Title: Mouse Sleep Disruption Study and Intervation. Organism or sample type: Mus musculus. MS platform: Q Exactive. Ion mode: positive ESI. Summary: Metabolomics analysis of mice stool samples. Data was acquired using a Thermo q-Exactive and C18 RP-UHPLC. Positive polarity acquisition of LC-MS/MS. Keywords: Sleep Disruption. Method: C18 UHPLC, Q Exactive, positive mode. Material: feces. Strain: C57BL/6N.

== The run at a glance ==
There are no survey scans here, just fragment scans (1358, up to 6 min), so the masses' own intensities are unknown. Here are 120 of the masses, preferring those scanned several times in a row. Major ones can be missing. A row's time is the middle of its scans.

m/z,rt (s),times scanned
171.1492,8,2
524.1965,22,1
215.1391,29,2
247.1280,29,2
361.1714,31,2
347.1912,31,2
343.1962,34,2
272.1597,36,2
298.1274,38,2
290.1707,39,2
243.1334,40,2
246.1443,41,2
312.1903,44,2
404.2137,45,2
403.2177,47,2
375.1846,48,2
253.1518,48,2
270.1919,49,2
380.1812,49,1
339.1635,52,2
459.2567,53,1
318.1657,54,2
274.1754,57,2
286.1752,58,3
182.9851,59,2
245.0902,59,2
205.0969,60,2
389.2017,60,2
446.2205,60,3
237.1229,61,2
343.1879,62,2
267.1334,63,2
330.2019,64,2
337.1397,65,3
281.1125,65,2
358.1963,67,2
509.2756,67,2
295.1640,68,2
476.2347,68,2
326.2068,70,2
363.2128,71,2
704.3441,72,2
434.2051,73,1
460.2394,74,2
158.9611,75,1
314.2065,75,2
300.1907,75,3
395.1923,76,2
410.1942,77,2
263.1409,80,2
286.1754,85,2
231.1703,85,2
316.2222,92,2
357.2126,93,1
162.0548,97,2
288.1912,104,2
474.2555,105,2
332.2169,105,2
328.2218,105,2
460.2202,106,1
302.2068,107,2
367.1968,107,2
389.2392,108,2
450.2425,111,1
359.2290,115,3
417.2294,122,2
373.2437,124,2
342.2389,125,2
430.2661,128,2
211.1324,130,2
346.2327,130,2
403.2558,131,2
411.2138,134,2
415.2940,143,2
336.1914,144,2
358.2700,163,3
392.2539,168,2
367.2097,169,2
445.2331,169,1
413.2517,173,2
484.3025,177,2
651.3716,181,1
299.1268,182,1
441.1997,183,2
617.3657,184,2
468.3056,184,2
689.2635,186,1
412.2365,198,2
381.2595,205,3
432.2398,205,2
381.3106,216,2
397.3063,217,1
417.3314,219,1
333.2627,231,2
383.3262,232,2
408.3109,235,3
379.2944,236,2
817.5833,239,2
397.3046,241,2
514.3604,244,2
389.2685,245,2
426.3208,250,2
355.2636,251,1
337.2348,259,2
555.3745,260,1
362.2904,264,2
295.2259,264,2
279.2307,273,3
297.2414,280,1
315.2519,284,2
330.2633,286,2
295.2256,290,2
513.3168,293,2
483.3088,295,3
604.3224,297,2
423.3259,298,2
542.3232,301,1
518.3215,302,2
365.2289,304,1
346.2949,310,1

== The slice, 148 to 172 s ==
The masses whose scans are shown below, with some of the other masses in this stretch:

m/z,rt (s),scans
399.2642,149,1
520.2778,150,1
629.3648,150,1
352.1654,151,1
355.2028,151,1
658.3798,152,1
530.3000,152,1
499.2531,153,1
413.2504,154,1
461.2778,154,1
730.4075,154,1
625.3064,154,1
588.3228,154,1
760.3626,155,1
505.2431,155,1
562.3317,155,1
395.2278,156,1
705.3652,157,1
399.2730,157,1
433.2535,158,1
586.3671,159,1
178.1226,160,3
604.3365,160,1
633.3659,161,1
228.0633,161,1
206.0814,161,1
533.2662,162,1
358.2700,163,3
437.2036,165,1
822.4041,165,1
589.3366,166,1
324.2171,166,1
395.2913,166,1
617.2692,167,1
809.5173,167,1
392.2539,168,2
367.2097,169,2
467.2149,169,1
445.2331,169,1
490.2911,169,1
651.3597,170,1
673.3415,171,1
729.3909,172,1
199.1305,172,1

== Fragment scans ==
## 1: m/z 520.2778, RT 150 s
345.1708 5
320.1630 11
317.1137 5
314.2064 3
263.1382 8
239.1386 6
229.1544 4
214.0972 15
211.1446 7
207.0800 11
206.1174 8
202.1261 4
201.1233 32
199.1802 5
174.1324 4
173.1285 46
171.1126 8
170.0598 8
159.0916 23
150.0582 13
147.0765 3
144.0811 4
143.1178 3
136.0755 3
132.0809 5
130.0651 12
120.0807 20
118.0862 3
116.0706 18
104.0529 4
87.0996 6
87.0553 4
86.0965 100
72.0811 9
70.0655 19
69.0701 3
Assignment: C22H42N5O7S+; most likely C22H41N5O7S as [M+H]+. No structure assigned.

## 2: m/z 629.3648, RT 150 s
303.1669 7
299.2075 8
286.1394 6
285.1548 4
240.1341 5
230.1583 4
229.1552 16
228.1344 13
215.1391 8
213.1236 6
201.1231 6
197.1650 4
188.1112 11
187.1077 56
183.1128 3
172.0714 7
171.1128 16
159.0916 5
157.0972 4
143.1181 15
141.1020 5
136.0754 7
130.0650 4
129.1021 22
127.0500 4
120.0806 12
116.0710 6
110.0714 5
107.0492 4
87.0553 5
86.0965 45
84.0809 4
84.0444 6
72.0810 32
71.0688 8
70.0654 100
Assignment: Small ions: 143.1181 C7H15N2O+, 120.0806 C8H10N+, 86.0965 C5H12N+, 72.0810 C4H10N+, 70.0654 C4H8N+. Commonly read as 86.0965 (leucine or isoleucine immonium), 70.0654 (proline immonium), though other structures fit. Formula: undetermined. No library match.

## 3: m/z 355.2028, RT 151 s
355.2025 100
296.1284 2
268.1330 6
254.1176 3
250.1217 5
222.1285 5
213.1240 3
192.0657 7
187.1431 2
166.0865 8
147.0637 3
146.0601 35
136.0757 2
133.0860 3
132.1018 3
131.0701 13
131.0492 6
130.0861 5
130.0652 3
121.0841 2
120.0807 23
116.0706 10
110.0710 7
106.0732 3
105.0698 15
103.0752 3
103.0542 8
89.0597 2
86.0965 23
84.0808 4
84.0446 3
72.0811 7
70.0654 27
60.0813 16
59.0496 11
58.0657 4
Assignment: Fragments: 146.0601 C9H8NO+, 120.0807 C8H10N+, 86.0965 C5H12N+, 70.0654 C4H8N+. C21H27N2O3+; most likely C21H27N2O3 as [M]+. No structure assigned.
Ranked candidates for C21H27N2O3 [M]+: C[N+](C)(C)C(Cc1ccccc1)C(=O)NC(Cc1ccccc1)C(=O)O (in silico) (22%); not listed (78%)

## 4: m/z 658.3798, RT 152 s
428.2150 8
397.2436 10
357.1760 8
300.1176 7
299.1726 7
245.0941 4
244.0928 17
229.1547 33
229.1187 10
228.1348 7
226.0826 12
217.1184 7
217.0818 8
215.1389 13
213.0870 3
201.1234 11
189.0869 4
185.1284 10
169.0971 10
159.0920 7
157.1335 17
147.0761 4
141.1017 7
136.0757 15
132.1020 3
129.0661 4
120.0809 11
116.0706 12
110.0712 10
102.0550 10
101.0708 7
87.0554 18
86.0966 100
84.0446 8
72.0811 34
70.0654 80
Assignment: Small ions: 116.0706 C5H10NO2+, 87.0554 C3H7N2O+, 86.0966 C5H12N+, 72.0811 C4H10N+, 70.0654 C4H8N+. Commonly read as 86.0966 (leucine or isoleucine immonium), 70.0654 (proline immonium), though other structures fit. Formula: undetermined. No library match.

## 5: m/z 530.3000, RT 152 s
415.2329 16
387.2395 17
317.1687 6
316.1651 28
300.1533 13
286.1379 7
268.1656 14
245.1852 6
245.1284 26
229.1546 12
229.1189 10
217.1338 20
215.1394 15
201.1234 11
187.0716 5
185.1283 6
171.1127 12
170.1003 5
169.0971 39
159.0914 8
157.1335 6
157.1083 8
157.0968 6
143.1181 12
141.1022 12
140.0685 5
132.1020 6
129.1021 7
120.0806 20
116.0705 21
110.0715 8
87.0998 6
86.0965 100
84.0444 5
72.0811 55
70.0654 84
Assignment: C27H40N5O6+; most likely C27H39N5O6 as [M+H]+. No structure assigned. Class: Polypeptides. This scan alone may not settle the call.
Ranked candidates for C27H39N5O6 [M+H]+: CC(NC(=O)C1CCCN1C(=O)C(N)Cc1ccccc1)C(=O)NC(C(=O)N1CCCC1C(=O)O)C(C)C (in silico) (11%); not listed (89%)

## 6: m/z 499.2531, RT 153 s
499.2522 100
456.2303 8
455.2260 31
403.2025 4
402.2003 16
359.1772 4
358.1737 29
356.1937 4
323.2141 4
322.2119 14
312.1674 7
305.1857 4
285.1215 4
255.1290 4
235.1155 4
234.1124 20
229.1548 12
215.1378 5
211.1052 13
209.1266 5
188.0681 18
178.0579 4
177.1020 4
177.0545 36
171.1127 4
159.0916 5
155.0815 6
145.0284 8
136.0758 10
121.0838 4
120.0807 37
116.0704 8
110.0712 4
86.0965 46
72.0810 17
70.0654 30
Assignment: C24H36N4NaO6+; most likely C24H36N4O6 as [M+Na]+. No structure assigned. This scan alone may not settle the call.
Ranked candidates for C24H36N4O6 [M+Na]+: CCC(C)C(N)C(=O)NC(C(=O)NC(Cc1ccccc1)C(=O)N1CCCC1C(=O)O)C(C)O (in silico) (8%); CCC(C)C(NC(=O)C(N)C(C)O)C(=O)NC(Cc1ccccc1)C(=O)N1CCCC1C(=O)O (in silico) (3%); not listed (89%)

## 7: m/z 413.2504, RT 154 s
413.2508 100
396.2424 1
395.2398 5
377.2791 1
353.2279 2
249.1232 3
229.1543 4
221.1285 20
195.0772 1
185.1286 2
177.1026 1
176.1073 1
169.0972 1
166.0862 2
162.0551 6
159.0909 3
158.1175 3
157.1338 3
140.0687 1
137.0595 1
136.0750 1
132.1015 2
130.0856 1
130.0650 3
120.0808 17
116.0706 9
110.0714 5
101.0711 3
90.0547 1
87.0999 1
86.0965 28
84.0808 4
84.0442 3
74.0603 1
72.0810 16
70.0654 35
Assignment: Neutral losses: H2O to 395.2398. Small ions: 120.0808 C8H10N+, 116.0706 C5H10NO2+, 86.0965 C5H12N+, 72.0810 C4H10N+, 70.0654 C4H8N+. Commonly read as 120.0808 (phenylalanine immonium), 86.0965 (leucine or isoleucine immonium), 70.0654 (proline immonium), though other structures fit. Formula candidates: C18H33N6O5+ 0.31. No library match.

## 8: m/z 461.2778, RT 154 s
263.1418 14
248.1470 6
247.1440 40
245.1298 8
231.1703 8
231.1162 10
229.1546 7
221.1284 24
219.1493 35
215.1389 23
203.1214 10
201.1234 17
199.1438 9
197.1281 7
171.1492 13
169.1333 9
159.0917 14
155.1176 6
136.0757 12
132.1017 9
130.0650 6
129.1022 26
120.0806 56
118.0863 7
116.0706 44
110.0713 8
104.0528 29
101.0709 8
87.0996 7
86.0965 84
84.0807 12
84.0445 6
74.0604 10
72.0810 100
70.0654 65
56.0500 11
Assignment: C21H41N4O5S+; most likely C21H40N4O5S as [M+H]+. No structure assigned. This scan alone may not settle the call.

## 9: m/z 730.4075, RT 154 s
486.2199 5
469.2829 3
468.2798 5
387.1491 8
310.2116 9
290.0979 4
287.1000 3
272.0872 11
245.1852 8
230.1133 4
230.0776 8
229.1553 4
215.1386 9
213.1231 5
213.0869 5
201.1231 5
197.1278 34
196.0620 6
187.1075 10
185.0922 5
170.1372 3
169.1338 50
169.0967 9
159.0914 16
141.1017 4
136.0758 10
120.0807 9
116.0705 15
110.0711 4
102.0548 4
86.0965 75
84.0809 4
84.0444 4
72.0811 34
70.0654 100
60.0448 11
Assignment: Small ions: 169.1338 C9H17N2O+, 159.0914 C10H11N2+, 86.0965 C5H12N+, 72.0811 C4H10N+, 70.0654 C4H8N+. Commonly read as 159.0914 (tryptophan immonium), 86.0965 (leucine or isoleucine immonium), 70.0654 (proline immonium), though other structures fit. Formula: undetermined. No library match.

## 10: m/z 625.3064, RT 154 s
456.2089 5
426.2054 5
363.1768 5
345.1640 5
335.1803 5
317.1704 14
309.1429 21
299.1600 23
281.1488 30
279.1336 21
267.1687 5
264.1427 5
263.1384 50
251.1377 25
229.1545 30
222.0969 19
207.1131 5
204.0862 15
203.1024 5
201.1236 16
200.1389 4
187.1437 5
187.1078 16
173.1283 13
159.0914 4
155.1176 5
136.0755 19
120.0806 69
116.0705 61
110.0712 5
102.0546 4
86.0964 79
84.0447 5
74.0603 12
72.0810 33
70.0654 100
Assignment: Tentative composition C29H45N4O11+.

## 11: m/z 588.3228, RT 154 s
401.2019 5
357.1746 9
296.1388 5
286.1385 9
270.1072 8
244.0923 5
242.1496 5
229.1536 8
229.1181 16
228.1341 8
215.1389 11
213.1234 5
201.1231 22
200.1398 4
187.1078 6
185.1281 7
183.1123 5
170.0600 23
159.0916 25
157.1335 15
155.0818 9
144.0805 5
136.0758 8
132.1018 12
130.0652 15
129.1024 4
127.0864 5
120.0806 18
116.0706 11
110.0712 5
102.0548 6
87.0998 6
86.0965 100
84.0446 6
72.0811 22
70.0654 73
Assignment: C26H46N5O10+; most likely C26H45N5O10 as [M+H]+. No structure assigned. This scan alone may not settle the call.

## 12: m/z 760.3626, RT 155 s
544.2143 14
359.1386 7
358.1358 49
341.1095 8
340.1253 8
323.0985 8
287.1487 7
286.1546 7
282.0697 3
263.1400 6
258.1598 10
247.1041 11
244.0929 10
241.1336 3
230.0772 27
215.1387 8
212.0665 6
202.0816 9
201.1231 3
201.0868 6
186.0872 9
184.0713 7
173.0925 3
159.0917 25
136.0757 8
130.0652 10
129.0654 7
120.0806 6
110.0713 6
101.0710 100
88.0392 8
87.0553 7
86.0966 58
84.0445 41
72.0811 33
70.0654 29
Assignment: C34H50N9O11+; most likely C34H49N9O11 as [M+H]+. No structure assigned. Class: Polypeptides. This scan alone may not settle the call.
Ranked candidates for C34H49N9O11 [M+H]+: CC(C)C(NC(=O)C(NC(=O)C(Cc1c[nH]c2ccccc12)NC(=O)C(CCC(N)=O)NC(=O)C(CC(=O)O)NC(=O)C(N)CC(N)=O)C(C)C)C(=O)O (in silico) (16%); not listed (84%)

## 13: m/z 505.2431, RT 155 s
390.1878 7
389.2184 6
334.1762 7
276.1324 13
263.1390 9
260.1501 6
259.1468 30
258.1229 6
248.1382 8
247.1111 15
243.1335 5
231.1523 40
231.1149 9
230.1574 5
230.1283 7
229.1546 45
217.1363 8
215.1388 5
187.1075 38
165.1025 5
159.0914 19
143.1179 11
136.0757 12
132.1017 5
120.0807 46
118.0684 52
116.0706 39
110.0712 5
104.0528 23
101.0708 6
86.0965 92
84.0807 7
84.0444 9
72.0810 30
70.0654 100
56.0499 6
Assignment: Comes out with scan 8, and together they fit one molecule, C21H40N4O5S, as [M+H]+ there and [M+2Na-H]+ here. Without that clue: Small ions: 120.0807 C8H10N+, 116.0706 C5H10NO2+, 86.0965 C5H12N+, 72.0810 C4H10N+, 70.0654 C4H8N+. Commonly read as 120.0807 (phenylalanine immonium), 86.0965 (leucine or isoleucine immonium), 70.0654 (proline immonium), though other structures fit. Formula: undetermined. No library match.

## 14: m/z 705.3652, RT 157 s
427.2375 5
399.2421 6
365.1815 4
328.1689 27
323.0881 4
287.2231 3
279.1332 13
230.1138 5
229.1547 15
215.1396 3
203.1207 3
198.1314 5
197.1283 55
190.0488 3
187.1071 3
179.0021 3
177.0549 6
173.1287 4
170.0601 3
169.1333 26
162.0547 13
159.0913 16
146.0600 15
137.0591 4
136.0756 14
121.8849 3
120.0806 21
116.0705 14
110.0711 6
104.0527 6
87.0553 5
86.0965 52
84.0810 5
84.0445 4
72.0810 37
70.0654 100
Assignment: Tentative composition C33H50N7O10+. The selected precursor is its M+1 isotope peak.

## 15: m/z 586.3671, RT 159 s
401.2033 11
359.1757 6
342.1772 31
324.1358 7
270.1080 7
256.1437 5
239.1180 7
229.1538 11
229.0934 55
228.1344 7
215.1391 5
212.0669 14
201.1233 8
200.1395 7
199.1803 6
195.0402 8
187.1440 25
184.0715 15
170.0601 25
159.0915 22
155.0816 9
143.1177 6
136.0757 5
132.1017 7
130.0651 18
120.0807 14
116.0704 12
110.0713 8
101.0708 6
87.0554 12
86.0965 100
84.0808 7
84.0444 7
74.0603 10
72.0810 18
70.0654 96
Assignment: Small ions: 159.0915 C10H11N2+, 130.0651 C9H8N+, 86.0965 C5H12N+, 72.0810 C4H10N+, 70.0654 C4H8N+. Commonly read as 159.0915 (tryptophan immonium), 130.0651 (indole methylene), 70.0654 (proline immonium), though other structures fit. Formula: undetermined. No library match.

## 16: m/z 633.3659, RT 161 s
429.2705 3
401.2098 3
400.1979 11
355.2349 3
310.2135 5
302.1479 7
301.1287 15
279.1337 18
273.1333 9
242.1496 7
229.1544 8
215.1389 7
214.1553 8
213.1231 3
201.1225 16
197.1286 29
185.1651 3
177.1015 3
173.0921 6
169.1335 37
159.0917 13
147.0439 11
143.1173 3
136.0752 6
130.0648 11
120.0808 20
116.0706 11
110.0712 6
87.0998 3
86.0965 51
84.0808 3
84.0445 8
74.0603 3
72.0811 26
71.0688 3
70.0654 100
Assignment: Small ions: 159.0917 C10H11N2+, 120.0808 C8H10N+, 86.0965 C5H12N+, 72.0811 C4H10N+, 70.0654 C4H8N+. Commonly read as 120.0808 (phenylalanine immonium), 86.0965 (leucine or isoleucine immonium), 70.0654 (proline immonium), though other structures fit. Formula: undetermined. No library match.

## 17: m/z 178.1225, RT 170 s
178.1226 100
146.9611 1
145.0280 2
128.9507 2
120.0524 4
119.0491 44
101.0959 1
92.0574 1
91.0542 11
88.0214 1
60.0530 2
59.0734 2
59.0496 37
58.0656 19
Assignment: Neutral losses: C3H9N to 119.0491. [M]+ of C11H16NO, probably trimethyl(phenacyl)azanium, C[N+](C)(C)CC(=O)c1ccccc1.
Ranked candidates for C11H16NO [M]+: trimethyl(phenacyl)azanium, C[N+](C)(C)CC(=O)c1ccccc1 (73%); not listed (27%)

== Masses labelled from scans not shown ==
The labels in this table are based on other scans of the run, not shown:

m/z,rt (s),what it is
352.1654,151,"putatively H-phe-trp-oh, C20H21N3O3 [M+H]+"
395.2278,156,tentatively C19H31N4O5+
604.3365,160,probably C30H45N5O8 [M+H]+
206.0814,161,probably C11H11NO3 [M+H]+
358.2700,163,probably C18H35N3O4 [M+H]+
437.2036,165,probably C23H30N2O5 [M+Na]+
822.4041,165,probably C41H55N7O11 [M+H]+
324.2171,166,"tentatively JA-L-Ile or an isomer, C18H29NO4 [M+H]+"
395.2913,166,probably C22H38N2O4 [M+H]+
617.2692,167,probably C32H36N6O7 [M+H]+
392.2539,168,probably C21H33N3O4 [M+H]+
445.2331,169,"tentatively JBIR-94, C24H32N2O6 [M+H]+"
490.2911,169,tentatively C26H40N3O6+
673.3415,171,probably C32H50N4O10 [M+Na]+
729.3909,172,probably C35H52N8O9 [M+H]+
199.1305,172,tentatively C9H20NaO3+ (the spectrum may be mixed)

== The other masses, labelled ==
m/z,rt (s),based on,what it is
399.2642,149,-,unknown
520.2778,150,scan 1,probably C22H41N5O7S [M+H]+
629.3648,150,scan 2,unknown
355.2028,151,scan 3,probably C21H27N2O3 [M]+
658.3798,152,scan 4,unknown
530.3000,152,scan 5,probably C27H39N5O6 [M+H]+
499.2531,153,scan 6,probably C24H36N4O6 [M+Na]+
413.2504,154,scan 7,unknown
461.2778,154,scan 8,probably C21H40N4O5S [M+H]+
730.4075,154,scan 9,unknown
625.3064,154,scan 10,tentatively C29H45N4O11+
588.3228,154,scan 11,probably C26H45N5O10 [M+H]+
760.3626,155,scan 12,probably C34H49N9O11 [M+H]+
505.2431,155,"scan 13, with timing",probably [M+2Na-H]+ of the molecule that gives 461.2778 (C21H40N4O5S)
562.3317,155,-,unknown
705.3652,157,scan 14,perhaps an isotope peak of C33H50N7O10+
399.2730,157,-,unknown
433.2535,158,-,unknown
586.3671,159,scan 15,unknown
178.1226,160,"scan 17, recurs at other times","likely trimethyl(phenacyl)azanium, C11H16NO [M]+ (perhaps background, or a peak's tail)"
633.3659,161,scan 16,unknown
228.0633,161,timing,probably [M+Na]+ of the molecule that gives 206.0814 (C11H11NO3)
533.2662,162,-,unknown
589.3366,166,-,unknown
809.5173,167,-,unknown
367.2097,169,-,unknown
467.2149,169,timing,probably [M+Na]+ of the molecule that gives 445.2331 (tentatively JBIR-94)
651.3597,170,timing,probably [M+H]+ of the molecule that gives 673.3415 (C32H50N4O10)

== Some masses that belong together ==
- At 154 s, 2 masses probably come from one molecule, C21H40N4O5S: 461.2778 [M+H]+ and 505.2431 [M+2Na-H]+.
- At 161 s, 2 masses probably come from one molecule, C11H11NO3: 206.0814 [M+H]+ and 228.0633 [M+Na]+.
- At 169 s, 2 masses probably come from one molecule, tentatively JBIR-94 (C24H32N2O6): 445.2331 [M+H]+ and 467.2149 [M+Na]+.
- At 171 s, 2 masses probably come from one molecule, C32H50N4O10: 673.3415 [M+Na]+ and 651.3597 [M+H]+.